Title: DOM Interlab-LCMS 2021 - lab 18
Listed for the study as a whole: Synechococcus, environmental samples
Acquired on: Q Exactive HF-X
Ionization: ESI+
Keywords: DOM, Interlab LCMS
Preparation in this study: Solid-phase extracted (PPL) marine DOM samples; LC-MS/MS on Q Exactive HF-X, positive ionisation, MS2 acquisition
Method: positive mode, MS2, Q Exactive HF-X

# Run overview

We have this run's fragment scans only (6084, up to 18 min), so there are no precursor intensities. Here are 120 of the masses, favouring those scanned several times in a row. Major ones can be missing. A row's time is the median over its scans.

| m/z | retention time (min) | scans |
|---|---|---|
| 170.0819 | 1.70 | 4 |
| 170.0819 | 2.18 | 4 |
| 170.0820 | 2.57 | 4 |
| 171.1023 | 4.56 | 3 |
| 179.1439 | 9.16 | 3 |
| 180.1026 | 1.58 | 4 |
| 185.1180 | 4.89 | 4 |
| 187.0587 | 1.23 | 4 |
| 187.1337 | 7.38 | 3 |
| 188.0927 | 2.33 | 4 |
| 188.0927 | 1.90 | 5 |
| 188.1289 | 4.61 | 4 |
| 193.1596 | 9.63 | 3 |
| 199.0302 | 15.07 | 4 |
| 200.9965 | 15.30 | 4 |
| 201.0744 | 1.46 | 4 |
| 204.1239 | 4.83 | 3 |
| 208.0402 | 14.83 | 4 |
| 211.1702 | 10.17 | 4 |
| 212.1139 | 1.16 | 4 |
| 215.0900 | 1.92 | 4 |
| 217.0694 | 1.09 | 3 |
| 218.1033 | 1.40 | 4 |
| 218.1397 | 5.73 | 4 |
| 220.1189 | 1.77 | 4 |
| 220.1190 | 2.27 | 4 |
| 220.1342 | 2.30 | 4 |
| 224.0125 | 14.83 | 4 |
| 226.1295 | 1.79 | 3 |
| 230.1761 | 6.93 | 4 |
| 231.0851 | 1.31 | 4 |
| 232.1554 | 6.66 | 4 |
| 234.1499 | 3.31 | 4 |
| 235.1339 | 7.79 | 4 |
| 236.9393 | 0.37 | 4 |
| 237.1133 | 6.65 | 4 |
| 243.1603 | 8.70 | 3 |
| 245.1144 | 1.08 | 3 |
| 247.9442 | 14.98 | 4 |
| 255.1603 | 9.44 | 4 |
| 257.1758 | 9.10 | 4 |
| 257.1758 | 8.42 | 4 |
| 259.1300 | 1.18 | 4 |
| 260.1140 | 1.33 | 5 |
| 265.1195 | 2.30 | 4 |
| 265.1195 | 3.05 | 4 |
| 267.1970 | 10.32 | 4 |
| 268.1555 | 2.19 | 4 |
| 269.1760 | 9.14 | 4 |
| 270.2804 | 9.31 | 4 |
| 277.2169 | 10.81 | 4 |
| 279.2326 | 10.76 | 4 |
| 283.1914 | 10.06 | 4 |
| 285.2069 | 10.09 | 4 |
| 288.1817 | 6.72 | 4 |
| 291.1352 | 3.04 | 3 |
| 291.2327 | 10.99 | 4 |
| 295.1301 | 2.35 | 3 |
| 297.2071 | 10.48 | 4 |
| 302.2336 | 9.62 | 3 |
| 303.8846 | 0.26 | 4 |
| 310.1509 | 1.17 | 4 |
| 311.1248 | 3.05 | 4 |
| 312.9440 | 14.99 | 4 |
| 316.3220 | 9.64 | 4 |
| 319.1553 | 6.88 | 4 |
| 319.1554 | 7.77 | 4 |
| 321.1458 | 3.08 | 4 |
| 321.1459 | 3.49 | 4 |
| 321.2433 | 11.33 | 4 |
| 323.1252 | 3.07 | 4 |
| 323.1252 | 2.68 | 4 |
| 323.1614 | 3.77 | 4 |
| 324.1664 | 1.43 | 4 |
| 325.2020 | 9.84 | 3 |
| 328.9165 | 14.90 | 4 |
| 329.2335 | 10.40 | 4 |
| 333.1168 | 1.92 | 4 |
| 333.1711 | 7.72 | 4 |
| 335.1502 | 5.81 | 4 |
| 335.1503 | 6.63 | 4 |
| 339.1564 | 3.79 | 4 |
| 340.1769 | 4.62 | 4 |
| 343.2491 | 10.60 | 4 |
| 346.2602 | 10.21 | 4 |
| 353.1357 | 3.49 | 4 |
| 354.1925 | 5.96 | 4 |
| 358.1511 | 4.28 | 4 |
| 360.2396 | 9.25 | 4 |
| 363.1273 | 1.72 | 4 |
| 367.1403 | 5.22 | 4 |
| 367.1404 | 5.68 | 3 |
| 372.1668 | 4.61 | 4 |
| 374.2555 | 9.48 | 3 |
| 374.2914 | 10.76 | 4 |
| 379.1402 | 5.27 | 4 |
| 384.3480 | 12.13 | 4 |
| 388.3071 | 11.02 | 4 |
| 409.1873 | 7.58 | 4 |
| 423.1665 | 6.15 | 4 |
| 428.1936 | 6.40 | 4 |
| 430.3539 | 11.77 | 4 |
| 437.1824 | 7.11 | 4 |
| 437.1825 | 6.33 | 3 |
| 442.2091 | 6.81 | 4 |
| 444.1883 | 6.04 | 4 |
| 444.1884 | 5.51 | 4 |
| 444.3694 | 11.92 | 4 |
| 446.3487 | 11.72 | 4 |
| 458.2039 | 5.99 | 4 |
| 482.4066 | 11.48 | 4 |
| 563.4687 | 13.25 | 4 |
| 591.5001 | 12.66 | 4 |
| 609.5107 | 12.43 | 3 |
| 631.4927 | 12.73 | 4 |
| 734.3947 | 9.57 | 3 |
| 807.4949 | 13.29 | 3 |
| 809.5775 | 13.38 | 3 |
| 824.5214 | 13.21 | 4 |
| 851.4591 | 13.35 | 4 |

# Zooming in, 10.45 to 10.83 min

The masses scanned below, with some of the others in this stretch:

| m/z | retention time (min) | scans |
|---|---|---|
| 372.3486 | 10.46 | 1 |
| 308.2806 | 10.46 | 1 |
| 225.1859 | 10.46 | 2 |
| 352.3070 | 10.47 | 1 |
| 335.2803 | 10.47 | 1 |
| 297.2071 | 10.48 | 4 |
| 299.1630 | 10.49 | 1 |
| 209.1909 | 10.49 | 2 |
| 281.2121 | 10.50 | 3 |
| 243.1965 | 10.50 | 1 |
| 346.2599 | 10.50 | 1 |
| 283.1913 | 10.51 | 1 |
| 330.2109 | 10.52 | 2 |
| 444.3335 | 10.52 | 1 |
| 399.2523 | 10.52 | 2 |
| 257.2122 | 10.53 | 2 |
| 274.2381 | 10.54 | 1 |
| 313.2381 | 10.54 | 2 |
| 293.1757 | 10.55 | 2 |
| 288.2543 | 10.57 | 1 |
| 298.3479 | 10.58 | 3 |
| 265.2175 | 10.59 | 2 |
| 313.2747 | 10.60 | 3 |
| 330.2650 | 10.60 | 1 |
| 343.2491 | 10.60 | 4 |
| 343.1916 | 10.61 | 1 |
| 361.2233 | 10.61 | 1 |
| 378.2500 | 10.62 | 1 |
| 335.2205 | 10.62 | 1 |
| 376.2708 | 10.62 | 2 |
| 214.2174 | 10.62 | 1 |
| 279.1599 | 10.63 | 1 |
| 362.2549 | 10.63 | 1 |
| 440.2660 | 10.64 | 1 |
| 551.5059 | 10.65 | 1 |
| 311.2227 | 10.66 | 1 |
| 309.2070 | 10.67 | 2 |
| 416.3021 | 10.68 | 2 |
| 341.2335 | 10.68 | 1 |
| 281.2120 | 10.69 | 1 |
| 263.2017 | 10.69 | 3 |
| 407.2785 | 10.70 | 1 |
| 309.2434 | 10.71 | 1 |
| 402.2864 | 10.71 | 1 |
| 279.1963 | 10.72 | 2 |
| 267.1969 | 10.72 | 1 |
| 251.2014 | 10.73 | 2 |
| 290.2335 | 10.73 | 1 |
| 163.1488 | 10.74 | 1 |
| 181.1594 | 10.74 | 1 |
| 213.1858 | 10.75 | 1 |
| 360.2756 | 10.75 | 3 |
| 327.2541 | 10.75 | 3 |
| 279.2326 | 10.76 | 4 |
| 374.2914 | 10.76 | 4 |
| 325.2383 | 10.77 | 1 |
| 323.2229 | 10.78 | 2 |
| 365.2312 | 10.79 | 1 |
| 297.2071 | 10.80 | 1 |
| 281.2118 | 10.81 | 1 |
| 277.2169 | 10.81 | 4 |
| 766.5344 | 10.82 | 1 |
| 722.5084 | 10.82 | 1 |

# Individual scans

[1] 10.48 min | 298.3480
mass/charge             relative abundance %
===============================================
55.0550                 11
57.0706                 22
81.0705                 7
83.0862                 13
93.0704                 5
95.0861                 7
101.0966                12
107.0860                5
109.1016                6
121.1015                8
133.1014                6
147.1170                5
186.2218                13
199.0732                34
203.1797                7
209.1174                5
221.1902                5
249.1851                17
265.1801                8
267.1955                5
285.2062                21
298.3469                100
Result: Ion formula probably C20H44N+.

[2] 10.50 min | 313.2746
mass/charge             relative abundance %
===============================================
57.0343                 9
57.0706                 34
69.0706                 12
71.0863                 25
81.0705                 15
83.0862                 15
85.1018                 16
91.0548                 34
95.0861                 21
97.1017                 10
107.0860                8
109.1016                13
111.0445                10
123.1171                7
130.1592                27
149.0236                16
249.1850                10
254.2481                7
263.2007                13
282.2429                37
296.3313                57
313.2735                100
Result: Ion formula C19H37O3+; adduct and structure open.
Fragment ions: 313.2735 precursor | 123.1171 C9H15+ | 111.0445 C6H7O2+ | 109.1016 C8H13+ | 107.0860 C8H11+ | 97.1017 C7H13+ | 95.0861 C7H11+ | 91.0548 C7H7+ | 85.1018 C6H13+ | 83.0862 C6H11+ | 81.0705 C6H9+ | 71.0863 C5H11+ | 69.0706 C5H9+ | 57.0706 C4H9+ | 57.0343 C3H5O+

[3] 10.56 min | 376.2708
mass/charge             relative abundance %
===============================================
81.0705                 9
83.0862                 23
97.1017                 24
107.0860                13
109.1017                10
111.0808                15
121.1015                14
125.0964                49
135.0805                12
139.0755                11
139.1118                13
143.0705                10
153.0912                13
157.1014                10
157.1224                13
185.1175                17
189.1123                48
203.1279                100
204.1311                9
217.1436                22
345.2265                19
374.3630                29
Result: Ion C19H38NO6+, likely [M+NH4]+ of C19H34O6; structure open.
Fragment ions: 345.2265 C18H33O6+ | 217.1436 C11H21O4+ | 203.1279 C10H19O4+ | 189.1123 C9H17O4+ | 185.1175 C10H17O3+ | 157.1224 C9H17O2+ | 157.1014 C12H13+ | 153.0912 C9H13O2+ | 143.0705 C7H11O3+ | 139.1118 C9H15O+ | 139.0755 C8H11O2+ | 135.0805 C9H11O+ | 125.0964 C8H13O+ | 121.1015 C9H13+ | 111.0808 C7H11O+ | 109.1017 C8H13+ | 107.0860 C8H11+ | 97.1017 C7H13+ | 83.0862 C6H11+ | 81.0705 C6H9+

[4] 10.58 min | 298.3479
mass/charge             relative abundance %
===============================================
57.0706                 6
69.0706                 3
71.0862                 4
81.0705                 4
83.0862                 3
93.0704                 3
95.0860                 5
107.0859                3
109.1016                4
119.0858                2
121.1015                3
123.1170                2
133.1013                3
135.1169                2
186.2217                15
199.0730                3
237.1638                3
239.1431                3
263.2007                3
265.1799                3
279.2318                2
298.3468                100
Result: Ion formula probably C20H44N+.

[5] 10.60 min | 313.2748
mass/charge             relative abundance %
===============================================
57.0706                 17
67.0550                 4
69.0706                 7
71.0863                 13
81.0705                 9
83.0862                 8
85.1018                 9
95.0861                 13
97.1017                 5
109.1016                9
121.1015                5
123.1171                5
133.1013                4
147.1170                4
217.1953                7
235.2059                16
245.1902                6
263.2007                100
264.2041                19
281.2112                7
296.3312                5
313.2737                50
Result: Ion formula C19H37O3+; adduct and structure open. This scan alone may not settle the call. Much of the strong signal is not assigned to this ion.

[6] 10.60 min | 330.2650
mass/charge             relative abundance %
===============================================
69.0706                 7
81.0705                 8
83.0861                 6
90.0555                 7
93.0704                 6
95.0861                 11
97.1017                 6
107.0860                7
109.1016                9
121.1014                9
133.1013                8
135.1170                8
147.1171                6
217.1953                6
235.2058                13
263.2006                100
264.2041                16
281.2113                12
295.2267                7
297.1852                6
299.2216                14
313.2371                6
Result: Ion formula C18H36NO4+; adduct and structure open.
Fragment ions: 313.2371 C18H33O4+ | 299.2216 C17H31O4+ | 295.2267 C18H31O3+ | 281.2113 C17H29O3+ | 263.2006 C17H27O2+ | 235.2058 C16H27O+ | 217.1953 C16H25+ | 147.1171 C11H15+ | 135.1170 C10H15+ | 133.1013 C10H13+ | 121.1014 C9H13+ | 109.1016 C8H13+ | 107.0860 C8H11+ | 97.1017 C7H13+ | 95.0861 C7H11+ | 93.0704 C7H9+ | 83.0861 C6H11+ | 81.0705 C6H9+ | 69.0706 C5H9+

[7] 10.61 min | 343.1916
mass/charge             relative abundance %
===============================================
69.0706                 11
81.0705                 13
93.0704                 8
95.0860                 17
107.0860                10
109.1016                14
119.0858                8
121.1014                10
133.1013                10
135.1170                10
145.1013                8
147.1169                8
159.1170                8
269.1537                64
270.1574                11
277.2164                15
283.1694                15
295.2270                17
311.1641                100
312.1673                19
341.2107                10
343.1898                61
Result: Ion formula C21H27O4+; adduct and structure open.
Fragment ions: 343.1898 precursor | 311.1641 C20H23O3+ | 283.1694 C19H23O2+ | 269.1537 C18H21O2+ | 159.1170 C12H15+ | 147.1169 C11H15+ | 145.1013 C11H13+ | 135.1170 C10H15+ | 133.1013 C10H13+ | 121.1014 C9H13+ | 119.0858 C9H11+ | 109.1016 C8H13+ | 107.0860 C8H11+ | 95.0860 C7H11+ | 93.0704 C7H9+ | 81.0705 C6H9+ | 69.0706 C5H9+

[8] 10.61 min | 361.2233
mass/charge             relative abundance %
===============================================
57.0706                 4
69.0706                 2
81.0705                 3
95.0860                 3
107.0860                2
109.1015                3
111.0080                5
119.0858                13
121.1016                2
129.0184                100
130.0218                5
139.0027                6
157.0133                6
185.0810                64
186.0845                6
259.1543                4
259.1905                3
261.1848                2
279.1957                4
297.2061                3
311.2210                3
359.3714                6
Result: [M+H]+ of C18H32O7, probably Tributyl citrate, CCCCOC(=O)CC(O)(CC(=O)OCCCC)C(=O)OCCCC.
Fragment ions: 279.1957 C17H27O3+ | 185.0810 C9H13O4+ | 157.0133 C6H5O5+ | 129.0184 C5H5O4+ | 119.0858 C9H11+ | 111.0080 C5H3O3+
Ranked candidates for C18H32O7 [M+H]+: Tributyl citrate, CCCCOC(=O)CC(O)(CC(=O)OCCCC)C(=O)OCCCC 0.78 | tris(2-methylpropyl) 2-hydroxypropane-1,2,3-tricarboxylate, CC(C)COC(=O)CC(O)(CC(=O)OCC(C)C)C(=O)OCC(C)C 0.05 | not listed 0.17

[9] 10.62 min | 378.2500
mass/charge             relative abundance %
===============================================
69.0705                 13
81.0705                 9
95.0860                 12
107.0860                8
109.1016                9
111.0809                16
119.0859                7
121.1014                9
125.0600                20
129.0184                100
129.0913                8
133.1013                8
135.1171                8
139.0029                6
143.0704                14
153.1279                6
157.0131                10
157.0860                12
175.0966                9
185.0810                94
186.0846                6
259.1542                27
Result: Appears at about the same time as scan 8, and the two masses fit one molecule, C18H32O7, as [M+H]+ there and [M+NH4]+ here. Tributyl citrate, CCCCOC(=O)CC(O)(CC(=O)OCCCC)C(=O)OCCCC or a close isomer (C18H32O7, [M+NH4]+).
Fragment ions: 259.1542 C13H23O5+ | 185.0810 C9H13O4+ | 175.0966 C8H15O4+ | 157.0860 C8H13O3+ | 157.0131 C6H5O5+ | 153.1279 C10H17O+ | 143.0704 C7H11O3+ | 135.1171 C10H15+ | 133.1013 C10H13+ | 129.0913 C7H13O2+ | 129.0184 C5H5O4+ | 125.0600 C7H9O2+ | 121.1014 C9H13+ | 119.0859 C9H11+ | 111.0809 C7H11O+ | 109.1016 C8H13+ | 107.0860 C8H11+ | 95.0860 C7H11+ | 81.0705 C6H9+ | 69.0705 C5H9+
Ranked candidates for C18H32O7 [M+NH4]+: Tributyl citrate, CCCCOC(=O)CC(O)(CC(=O)OCCCC)C(=O)OCCCC 0.27 | tris(2-methylpropyl) 2-hydroxypropane-1,2,3-tricarboxylate, CC(C)COC(=O)CC(O)(CC(=O)OCC(C)C)C(=O)OCC(C)C 0.05 | not listed 0.68

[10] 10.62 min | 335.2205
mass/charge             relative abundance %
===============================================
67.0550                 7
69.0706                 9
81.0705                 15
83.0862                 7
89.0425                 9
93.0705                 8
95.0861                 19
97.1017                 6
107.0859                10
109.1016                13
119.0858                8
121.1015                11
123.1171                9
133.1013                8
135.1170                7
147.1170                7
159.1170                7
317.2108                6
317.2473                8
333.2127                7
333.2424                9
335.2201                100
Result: Ion formula probably C18H32NaO4+.
Fragment ions: 335.2201 precursor | 317.2108 C18H30NaO3+ | 159.1170 C12H15+ | 147.1170 C11H15+ | 135.1170 C10H15+ | 133.1013 C10H13+ | 123.1171 C9H15+ | 121.1015 C9H13+ | 119.0858 C9H11+ | 109.1016 C8H13+ | 107.0859 C8H11+ | 97.1017 C7H13+ | 95.0861 C7H11+ | 93.0705 C7H9+ | 83.0862 C6H11+ | 81.0705 C6H9+ | 69.0706 C5H9+ | 67.0550 C5H7+

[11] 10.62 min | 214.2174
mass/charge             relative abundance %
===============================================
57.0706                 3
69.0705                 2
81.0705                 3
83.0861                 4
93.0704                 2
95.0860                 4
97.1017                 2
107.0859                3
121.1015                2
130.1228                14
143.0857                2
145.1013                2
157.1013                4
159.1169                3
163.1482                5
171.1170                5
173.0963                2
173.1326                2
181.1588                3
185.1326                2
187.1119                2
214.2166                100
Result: Ion formula probably C13H28NO+.

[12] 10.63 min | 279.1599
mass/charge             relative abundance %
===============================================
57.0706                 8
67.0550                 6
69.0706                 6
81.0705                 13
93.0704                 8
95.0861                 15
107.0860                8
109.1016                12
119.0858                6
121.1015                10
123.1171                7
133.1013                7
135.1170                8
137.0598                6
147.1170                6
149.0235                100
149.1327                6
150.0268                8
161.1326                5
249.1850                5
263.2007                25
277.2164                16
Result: Ion C16H23O4+, likely [M+H]+ of C16H22O4; structure open. Likely class: Benzene and substituted derivatives.
Fragment ions: 161.1326 C12H17+ | 149.1327 C11H17+ | 149.0235 C8H5O3+ | 147.1170 C11H15+ | 137.0598 C8H9O2+ | 135.1170 C10H15+ | 133.1013 C10H13+ | 123.1171 C9H15+ | 121.1015 C9H13+ | 119.0858 C9H11+ | 109.1016 C8H13+ | 107.0860 C8H11+ | 95.0861 C7H11+ | 93.0704 C7H9+ | 81.0705 C6H9+ | 69.0706 C5H9+ | 67.0550 C5H7+ | 57.0706 C4H9+
Ranked candidates for C16H22O4 [M+H]+: Dibutyl phthalate, CCCCOC(=O)c1ccccc1C(=O)OCCCC 0.29 | Diisobutyl phthalate, CC(C)COC(=O)c1ccccc1C(=O)OCC(C)C 0.08 | Di-tert-butyl phthalate, CC(C)(C)OC(=O)c1ccccc1C(=O)OC(C)(C)C 0.05 | di-sec-butyl phthalate, CCC(C)OC(=O)c1ccccc1C(=O)OC(C)CC 0.03 | MEHP, CCCCC(CC)COC(=O)c1ccccc1C(=O)O 0.03 | not listed 0.52

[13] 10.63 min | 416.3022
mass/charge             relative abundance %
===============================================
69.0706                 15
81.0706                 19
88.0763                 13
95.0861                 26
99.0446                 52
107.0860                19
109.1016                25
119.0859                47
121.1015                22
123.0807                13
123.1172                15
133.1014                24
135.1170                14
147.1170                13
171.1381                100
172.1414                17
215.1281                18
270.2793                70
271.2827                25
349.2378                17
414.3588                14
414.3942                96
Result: Ion formula probably C22H42NO6+.
Fragment ions: 349.2378 C21H33O4+ | 270.2793 C17H36NO+ | 215.1281 C11H19O4+ | 171.1381 C10H19O2+ | 147.1170 C11H15+ | 135.1170 C10H15+ | 133.1014 C10H13+ | 123.1172 C9H15+ | 123.0807 C8H11O+ | 121.1015 C9H13+ | 119.0859 C9H11+ | 109.1016 C8H13+ | 107.0860 C8H11+ | 99.0446 C5H7O2+ | 95.0861 C7H11+ | 81.0706 C6H9+ | 69.0706 C5H9+

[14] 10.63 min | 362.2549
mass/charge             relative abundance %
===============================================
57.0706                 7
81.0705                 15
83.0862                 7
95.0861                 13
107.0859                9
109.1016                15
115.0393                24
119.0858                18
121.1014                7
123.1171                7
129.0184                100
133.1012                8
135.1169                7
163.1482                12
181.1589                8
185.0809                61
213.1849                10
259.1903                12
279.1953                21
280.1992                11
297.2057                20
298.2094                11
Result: Ion formula probably C18H36NO6+.
Fragment ions: 297.2057 C17H29O4+ | 279.1953 C17H27O3+ | 259.1903 C14H27O4+ | 213.1849 C13H25O2+ | 185.0809 C9H13O4+ | 181.1589 C12H21O+ | 163.1482 C12H19+ | 135.1169 C10H15+ | 133.1012 C10H13+ | 129.0184 C5H5O4+ | 123.1171 C9H15+ | 121.1014 C9H13+ | 119.0858 C9H11+ | 115.0393 C5H7O3+ | 109.1016 C8H13+ | 107.0859 C8H11+ | 95.0861 C7H11+ | 83.0862 C6H11+ | 81.0705 C6H9+ | 57.0706 C4H9+

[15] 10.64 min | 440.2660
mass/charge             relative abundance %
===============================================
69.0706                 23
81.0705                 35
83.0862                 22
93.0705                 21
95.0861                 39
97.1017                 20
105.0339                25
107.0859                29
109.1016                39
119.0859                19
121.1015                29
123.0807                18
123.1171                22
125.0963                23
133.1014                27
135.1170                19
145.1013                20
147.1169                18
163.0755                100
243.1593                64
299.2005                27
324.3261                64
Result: Ion formula probably C23H38NO7+.
Fragment ions: 299.2005 C20H27O2+ | 243.1593 C13H23O4+ | 163.0755 C10H11O2+ | 147.1169 C11H15+ | 145.1013 C11H13+ | 135.1170 C10H15+ | 133.1014 C10H13+ | 125.0963 C8H13O+ | 123.1171 C9H15+ | 123.0807 C8H11O+ | 121.1015 C9H13+ | 119.0859 C9H11+ | 109.1016 C8H13+ | 107.0859 C8H11+ | 105.0339 C7H5O+ | 97.1017 C7H13+ | 95.0861 C7H11+ | 93.0705 C7H9+ | 83.0862 C6H11+ | 81.0705 C6H9+ | 69.0706 C5H9+

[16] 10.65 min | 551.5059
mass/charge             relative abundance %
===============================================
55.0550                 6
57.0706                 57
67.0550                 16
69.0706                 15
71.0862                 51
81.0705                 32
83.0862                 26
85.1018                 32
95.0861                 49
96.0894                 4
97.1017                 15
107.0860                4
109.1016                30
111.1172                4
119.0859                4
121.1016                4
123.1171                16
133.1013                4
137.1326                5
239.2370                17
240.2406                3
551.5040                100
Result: Ion formula C35H67O4+; adduct and structure open.
Fragment ions: 551.5040 precursor | 239.2370 C16H31O+ | 137.1326 C10H17+ | 133.1013 C10H13+ | 123.1171 C9H15+ | 121.1016 C9H13+ | 119.0859 C9H11+ | 111.1172 C8H15+ | 109.1016 C8H13+ | 107.0860 C8H11+ | 97.1017 C7H13+ | 95.0861 C7H11+ | 85.1018 C6H13+ | 83.0862 C6H11+ | 81.0705 C6H9+ | 71.0862 C5H11+ | 69.0706 C5H9+ | 67.0550 C5H7+ | 57.0706 C4H9+ | 55.0550 C4H7+

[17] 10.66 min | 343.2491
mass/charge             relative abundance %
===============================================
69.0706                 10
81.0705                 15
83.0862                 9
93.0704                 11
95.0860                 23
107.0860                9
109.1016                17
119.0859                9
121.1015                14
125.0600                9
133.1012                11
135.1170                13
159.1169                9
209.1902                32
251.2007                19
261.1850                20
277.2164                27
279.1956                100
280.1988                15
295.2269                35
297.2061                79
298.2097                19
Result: Ion formula C19H35O5+; adduct and structure open. This ion alone may not settle the call.
Fragment ions: 297.2061 C17H29O4+ | 295.2269 C18H31O3+ | 279.1956 C17H27O3+ | 277.2164 C18H29O2+ | 261.1850 C17H25O2+ | 251.2007 C16H27O2+ | 209.1902 C14H25O+ | 159.1169 C12H15+ | 135.1170 C10H15+ | 133.1012 C10H13+ | 125.0600 C7H9O2+ | 121.1015 C9H13+ | 119.0859 C9H11+ | 109.1016 C8H13+ | 107.0860 C8H11+ | 95.0860 C7H11+ | 93.0704 C7H9+ | 83.0862 C6H11+ | 81.0705 C6H9+ | 69.0706 C5H9+

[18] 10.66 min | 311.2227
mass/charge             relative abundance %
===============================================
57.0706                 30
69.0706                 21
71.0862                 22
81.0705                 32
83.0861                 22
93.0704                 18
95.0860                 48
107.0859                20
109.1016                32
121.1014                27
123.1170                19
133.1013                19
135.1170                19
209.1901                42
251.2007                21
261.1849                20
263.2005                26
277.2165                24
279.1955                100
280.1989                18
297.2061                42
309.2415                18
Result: Ion formula C18H31O4+; adduct and structure open.
Fragment ions: 297.2061 C17H29O4+ | 279.1955 C17H27O3+ | 263.2005 C17H27O2+ | 261.1849 C17H25O2+ | 251.2007 C16H27O2+ | 209.1901 C14H25O+ | 135.1170 C10H15+ | 133.1013 C10H13+ | 123.1170 C9H15+ | 121.1014 C9H13+ | 109.1016 C8H13+ | 107.0859 C8H11+ | 95.0860 C7H11+ | 93.0704 C7H9+ | 83.0861 C6H11+ | 81.0705 C6H9+ | 71.0862 C5H11+ | 69.0706 C5H9+ | 57.0706 C4H9+

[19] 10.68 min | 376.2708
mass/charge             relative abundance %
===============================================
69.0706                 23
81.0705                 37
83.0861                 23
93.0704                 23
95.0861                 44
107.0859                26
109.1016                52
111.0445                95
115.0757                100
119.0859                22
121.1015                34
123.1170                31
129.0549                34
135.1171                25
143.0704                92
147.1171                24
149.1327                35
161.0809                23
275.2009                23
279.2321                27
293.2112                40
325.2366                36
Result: Ion C19H38NO6+, likely [M+NH4]+ of C19H34O6; structure open.
Fragment ions: 293.2112 C18H29O3+ | 279.2321 C18H31O2+ | 275.2009 C18H27O2+ | 161.0809 C7H13O4+ | 149.1327 C11H17+ | 147.1171 C11H15+ | 143.0704 C7H11O3+ | 135.1171 C10H15+ | 129.0549 C6H9O3+ | 123.1170 C9H15+ | 121.1015 C9H13+ | 119.0859 C9H11+ | 115.0757 C6H11O2+ | 111.0445 C6H7O2+ | 109.1016 C8H13+ | 107.0859 C8H11+ | 95.0861 C7H11+ | 93.0704 C7H9+ | 83.0861 C6H11+ | 81.0705 C6H9+ | 69.0706 C5H9+

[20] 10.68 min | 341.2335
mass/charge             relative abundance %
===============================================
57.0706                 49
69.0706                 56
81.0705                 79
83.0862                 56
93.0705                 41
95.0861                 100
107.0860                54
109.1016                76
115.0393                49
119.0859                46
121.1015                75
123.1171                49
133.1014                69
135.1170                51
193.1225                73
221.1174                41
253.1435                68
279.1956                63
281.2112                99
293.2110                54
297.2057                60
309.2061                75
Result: Ion formula probably C19H33O5+.
Fragment ions: 309.2061 C18H29O4+ | 297.2057 C17H29O4+ | 293.2110 C18H29O3+ | 281.2112 C17H29O3+ | 279.1956 C17H27O3+ | 253.1435 C14H21O4+ | 193.1225 C12H17O2+ | 135.1170 C10H15+ | 133.1014 C10H13+ | 123.1171 C9H15+ | 121.1015 C9H13+ | 119.0859 C9H11+ | 115.0393 C5H7O3+ | 109.1016 C8H13+ | 107.0860 C8H11+ | 95.0861 C7H11+ | 93.0705 C7H9+ | 83.0862 C6H11+ | 81.0705 C6H9+ | 69.0706 C5H9+ | 57.0706 C4H9+

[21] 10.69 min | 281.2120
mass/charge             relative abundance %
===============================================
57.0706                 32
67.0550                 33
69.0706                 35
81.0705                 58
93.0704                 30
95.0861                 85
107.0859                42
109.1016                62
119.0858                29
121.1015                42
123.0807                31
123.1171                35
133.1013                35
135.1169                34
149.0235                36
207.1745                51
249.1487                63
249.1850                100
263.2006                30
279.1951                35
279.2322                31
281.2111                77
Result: Ion formula C17H29O3+; adduct and structure open.
Fragment ions: 281.2111 precursor | 263.2006 C17H27O2+ | 249.1850 C16H25O2+ | 207.1745 C14H23O+ | 135.1169 C10H15+ | 133.1013 C10H13+ | 123.1171 C9H15+ | 123.0807 C8H11O+ | 121.1015 C9H13+ | 119.0858 C9H11+ | 109.1016 C8H13+ | 107.0859 C8H11+ | 95.0861 C7H11+ | 93.0704 C7H9+ | 81.0705 C6H9+ | 69.0706 C5H9+ | 67.0550 C5H7+ | 57.0706 C4H9+

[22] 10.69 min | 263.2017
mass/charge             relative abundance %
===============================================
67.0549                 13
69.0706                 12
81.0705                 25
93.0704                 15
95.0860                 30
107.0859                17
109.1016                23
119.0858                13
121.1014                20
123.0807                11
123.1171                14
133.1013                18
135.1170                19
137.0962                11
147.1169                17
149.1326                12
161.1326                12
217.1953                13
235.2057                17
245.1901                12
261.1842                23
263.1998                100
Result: Ion formula C17H27O2+; adduct and structure open.
Fragment ions: 263.1998 precursor | 245.1901 C17H25O+ | 235.2057 C16H27O+ | 217.1953 C16H25+ | 161.1326 C12H17+ | 149.1326 C11H17+ | 147.1169 C11H15+ | 137.0962 C9H13O+ | 135.1170 C10H15+ | 133.1013 C10H13+ | 123.1171 C9H15+ | 123.0807 C8H11O+ | 121.1014 C9H13+ | 119.0858 C9H11+ | 109.1016 C8H13+ | 107.0859 C8H11+ | 95.0860 C7H11+ | 93.0704 C7H9+ | 81.0705 C6H9+ | 69.0706 C5H9+ | 67.0549 C5H7+

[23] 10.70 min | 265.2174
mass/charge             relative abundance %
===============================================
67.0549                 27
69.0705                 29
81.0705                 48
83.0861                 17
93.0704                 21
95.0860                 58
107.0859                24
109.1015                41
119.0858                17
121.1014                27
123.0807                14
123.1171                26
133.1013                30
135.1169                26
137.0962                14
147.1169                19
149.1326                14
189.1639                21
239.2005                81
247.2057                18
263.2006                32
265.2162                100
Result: Ion formula C17H29O2+; adduct and structure open.
Fragment ions: 265.2162 precursor | 247.2057 C17H27O+ | 239.2005 C15H27O2+ | 189.1639 C14H21+ | 149.1326 C11H17+ | 147.1169 C11H15+ | 137.0962 C9H13O+ | 135.1169 C10H15+ | 133.1013 C10H13+ | 123.1171 C9H15+ | 123.0807 C8H11O+ | 121.1014 C9H13+ | 119.0858 C9H11+ | 109.1015 C8H13+ | 107.0859 C8H11+ | 95.0860 C7H11+ | 93.0704 C7H9+ | 83.0861 C6H11+ | 81.0705 C6H9+ | 69.0705 C5H9+ | 67.0549 C5H7+

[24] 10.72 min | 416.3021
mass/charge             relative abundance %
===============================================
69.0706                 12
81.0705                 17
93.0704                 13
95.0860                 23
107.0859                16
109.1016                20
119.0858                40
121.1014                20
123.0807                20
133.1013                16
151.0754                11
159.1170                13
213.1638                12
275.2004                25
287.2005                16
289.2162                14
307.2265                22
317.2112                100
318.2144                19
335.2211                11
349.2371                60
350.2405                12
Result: Ion C22H42NO6+, likely [M+NH4]+ of C22H38O6; structure open.
Fragment ions: 349.2371 C21H33O4+ | 335.2211 C20H31O4+ | 317.2112 C20H29O3+ | 307.2265 C19H31O3+ | 289.2162 C19H29O2+ | 287.2005 C19H27O2+ | 213.1638 C16H21+ | 159.1170 C12H15+ | 151.0754 C9H11O2+ | 133.1013 C10H13+ | 123.0807 C8H11O+ | 121.1014 C9H13+ | 119.0858 C9H11+ | 109.1016 C8H13+ | 107.0859 C8H11+ | 95.0860 C7H11+ | 93.0704 C7H9+ | 81.0705 C6H9+ | 69.0706 C5H9+

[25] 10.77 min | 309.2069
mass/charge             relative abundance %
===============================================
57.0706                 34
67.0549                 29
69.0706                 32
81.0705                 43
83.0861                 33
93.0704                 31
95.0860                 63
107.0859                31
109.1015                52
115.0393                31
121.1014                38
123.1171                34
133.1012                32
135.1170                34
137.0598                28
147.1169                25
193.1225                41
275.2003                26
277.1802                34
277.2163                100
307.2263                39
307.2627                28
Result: Ion C18H29O4+, likely [M+H]+ of C18H28O4; structure open.
Fragment ions: 277.1802 C17H25O3+ | 193.1225 C12H17O2+ | 147.1169 C11H15+ | 137.0598 C8H9O2+ | 135.1170 C10H15+ | 133.1012 C10H13+ | 123.1171 C9H15+ | 121.1014 C9H13+ | 115.0393 C5H7O3+ | 109.1015 C8H13+ | 107.0859 C8H11+ | 95.0860 C7H11+ | 93.0704 C7H9+ | 83.0861 C6H11+ | 81.0705 C6H9+ | 69.0706 C5H9+ | 67.0549 C5H7+ | 57.0706 C4H9+

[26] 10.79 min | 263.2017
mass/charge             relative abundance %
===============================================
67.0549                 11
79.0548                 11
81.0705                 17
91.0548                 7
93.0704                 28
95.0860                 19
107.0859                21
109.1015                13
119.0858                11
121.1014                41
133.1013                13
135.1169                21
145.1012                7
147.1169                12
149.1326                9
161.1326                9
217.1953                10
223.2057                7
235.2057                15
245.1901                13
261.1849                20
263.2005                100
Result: Ion formula C17H27O2+; adduct and structure open.
Fragment ions: 263.2005 precursor | 245.1901 C17H25O+ | 235.2057 C16H27O+ | 217.1953 C16H25+ | 161.1326 C12H17+ | 149.1326 C11H17+ | 147.1169 C11H15+ | 145.1012 C11H13+ | 135.1169 C10H15+ | 133.1013 C10H13+ | 121.1014 C9H13+ | 119.0858 C9H11+ | 109.1015 C8H13+ | 107.0859 C8H11+ | 95.0860 C7H11+ | 93.0704 C7H9+ | 91.0548 C7H7+ | 81.0705 C6H9+ | 79.0548 C6H7+ | 67.0549 C5H7+

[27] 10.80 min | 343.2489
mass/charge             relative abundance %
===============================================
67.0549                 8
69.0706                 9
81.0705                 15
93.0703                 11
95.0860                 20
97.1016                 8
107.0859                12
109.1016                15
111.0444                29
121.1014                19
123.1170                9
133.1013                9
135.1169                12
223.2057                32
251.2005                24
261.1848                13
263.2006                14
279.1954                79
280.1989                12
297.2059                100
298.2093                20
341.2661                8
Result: Ion C19H35O5+, likely [M+H]+ of C19H34O5; structure open.
Fragment ions: 297.2059 C17H29O4+ | 279.1954 C17H27O3+ | 263.2006 C17H27O2+ | 261.1848 C17H25O2+ | 251.2005 C16H27O2+ | 223.2057 C15H27O+ | 135.1169 C10H15+ | 133.1013 C10H13+ | 123.1170 C9H15+ | 121.1014 C9H13+ | 111.0444 C6H7O2+ | 109.1016 C8H13+ | 107.0859 C8H11+ | 97.1016 C7H13+ | 95.0860 C7H11+ | 93.0703 C7H9+ | 81.0705 C6H9+ | 69.0706 C5H9+ | 67.0549 C5H7+

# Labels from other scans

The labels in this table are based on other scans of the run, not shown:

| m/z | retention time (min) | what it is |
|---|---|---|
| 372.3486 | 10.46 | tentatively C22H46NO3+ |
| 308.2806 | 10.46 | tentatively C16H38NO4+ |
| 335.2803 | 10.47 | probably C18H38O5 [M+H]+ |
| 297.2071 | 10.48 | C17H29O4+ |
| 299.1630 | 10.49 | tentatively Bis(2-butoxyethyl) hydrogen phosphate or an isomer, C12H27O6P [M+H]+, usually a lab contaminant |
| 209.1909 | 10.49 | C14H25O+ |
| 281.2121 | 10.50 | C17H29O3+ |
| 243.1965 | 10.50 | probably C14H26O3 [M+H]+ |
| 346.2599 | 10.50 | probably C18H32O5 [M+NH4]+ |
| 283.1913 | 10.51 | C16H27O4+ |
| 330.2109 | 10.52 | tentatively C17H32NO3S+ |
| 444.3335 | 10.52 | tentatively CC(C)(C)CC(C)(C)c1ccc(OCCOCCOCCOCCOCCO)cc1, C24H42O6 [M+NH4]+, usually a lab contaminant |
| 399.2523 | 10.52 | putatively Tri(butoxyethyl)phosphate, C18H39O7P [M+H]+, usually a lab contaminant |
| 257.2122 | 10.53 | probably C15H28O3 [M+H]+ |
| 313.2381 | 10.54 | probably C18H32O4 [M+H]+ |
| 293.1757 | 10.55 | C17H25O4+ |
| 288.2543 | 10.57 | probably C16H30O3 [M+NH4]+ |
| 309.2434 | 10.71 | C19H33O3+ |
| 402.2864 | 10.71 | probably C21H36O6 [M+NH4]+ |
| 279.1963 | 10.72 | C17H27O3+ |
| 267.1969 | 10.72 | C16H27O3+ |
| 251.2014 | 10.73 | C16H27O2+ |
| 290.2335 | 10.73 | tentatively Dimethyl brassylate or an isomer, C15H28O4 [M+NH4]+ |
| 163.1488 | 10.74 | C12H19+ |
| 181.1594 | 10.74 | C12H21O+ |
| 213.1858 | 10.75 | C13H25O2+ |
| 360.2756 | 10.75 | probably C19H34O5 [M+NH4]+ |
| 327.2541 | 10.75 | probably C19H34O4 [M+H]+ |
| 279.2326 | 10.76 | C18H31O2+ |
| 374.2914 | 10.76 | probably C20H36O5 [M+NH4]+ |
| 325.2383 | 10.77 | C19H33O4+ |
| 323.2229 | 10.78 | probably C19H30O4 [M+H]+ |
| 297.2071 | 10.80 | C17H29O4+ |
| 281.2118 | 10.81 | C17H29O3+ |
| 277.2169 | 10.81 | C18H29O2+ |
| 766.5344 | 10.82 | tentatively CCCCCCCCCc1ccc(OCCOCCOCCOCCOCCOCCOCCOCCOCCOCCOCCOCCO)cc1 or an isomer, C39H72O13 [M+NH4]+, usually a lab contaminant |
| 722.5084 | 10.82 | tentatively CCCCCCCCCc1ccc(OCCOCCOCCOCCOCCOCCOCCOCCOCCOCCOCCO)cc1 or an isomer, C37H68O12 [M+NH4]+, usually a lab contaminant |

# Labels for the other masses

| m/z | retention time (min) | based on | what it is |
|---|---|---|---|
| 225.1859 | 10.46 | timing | probably [M+H-H2O]+ of the molecule that gives 243.1965 (C14H26O3) |
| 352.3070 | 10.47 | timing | probably [M+NH4]+ of the molecule that gives 335.2803 (C18H38O5) |
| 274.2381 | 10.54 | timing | probably [M+NH4]+ of the molecule that gives 257.2122 (C15H28O3) |
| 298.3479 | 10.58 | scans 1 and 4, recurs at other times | tentatively C20H44N+ (perhaps background, or a peak's tail) |
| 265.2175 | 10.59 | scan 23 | C17H29O2+ |
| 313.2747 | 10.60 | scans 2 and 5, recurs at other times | C19H37O3+ (perhaps background, or a peak's tail) |
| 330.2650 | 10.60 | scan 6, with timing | probably [M+NH4]+ of the molecule that gives 313.2381 (C18H32O4) |
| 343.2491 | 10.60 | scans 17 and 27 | probably C19H34O5 [M+H]+ |
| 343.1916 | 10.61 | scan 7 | C21H27O4+ |
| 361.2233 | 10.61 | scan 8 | likely Tributyl citrate, C18H32O7 [M+H]+, usually a lab contaminant |
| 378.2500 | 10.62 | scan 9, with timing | probably [M+NH4]+ of the molecule that gives 361.2233 (likely Tributyl citrate), usually a lab contaminant |
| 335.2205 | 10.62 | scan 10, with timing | probably [M+Na]+ of the molecule that gives 313.2381 (C18H32O4) |
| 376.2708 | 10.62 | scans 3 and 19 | probably C19H34O6 [M+NH4]+ |
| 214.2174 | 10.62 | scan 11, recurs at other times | tentatively C13H28NO+ (perhaps background, or a peak's tail) |
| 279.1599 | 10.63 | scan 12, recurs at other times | probably C16H22O4 [M+H]+ (perhaps background, or a peak's tail) |
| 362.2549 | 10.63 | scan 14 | tentatively C18H36NO6+ |
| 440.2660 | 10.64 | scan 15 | tentatively C23H38NO7+ |
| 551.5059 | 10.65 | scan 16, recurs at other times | C35H67O4+ (perhaps background, or a peak's tail) |
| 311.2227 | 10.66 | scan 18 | C18H31O4+ |
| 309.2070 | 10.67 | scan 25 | probably C18H28O4 [M+H]+ |
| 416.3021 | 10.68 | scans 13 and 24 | probably C22H38O6 [M+NH4]+ |
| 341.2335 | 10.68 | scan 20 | tentatively C19H33O5+ |
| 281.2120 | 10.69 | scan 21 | C17H29O3+ |
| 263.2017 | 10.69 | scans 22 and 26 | C17H27O2+ |
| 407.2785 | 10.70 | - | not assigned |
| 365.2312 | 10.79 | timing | probably [M+Na]+ of the molecule that gives 360.2756 (C19H34O5) |

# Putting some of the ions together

- At 10.47 min, 2 masses probably come from one molecule, C18H38O5: 335.2803 [M+H]+ and 352.3070 [M+NH4]+.
- At 10.50 min, 2 masses probably come from one molecule, C14H26O3: 243.1965 [M+H]+ and 225.1859 [M+H-H2O]+.
- At 10.53 min, 2 masses probably come from one molecule, C15H28O3: 257.2122 [M+H]+ and 274.2381 [M+NH4]+.
- At 10.54 min, 3 masses probably come from one molecule, C18H32O4: 313.2381 [M+H]+, 335.2205 [M+Na]+ and 330.2650 [M+NH4]+.
- At 10.61 min, 2 masses probably come from one molecule, likely Tributyl citrate (C18H32O7), usually a lab contaminant: 361.2233 [M+H]+ and 378.2500 [M+NH4]+.
- At 10.75 min, 2 masses probably come from one molecule, C19H34O5: 360.2756 [M+NH4]+ and 365.2312 [M+Na]+.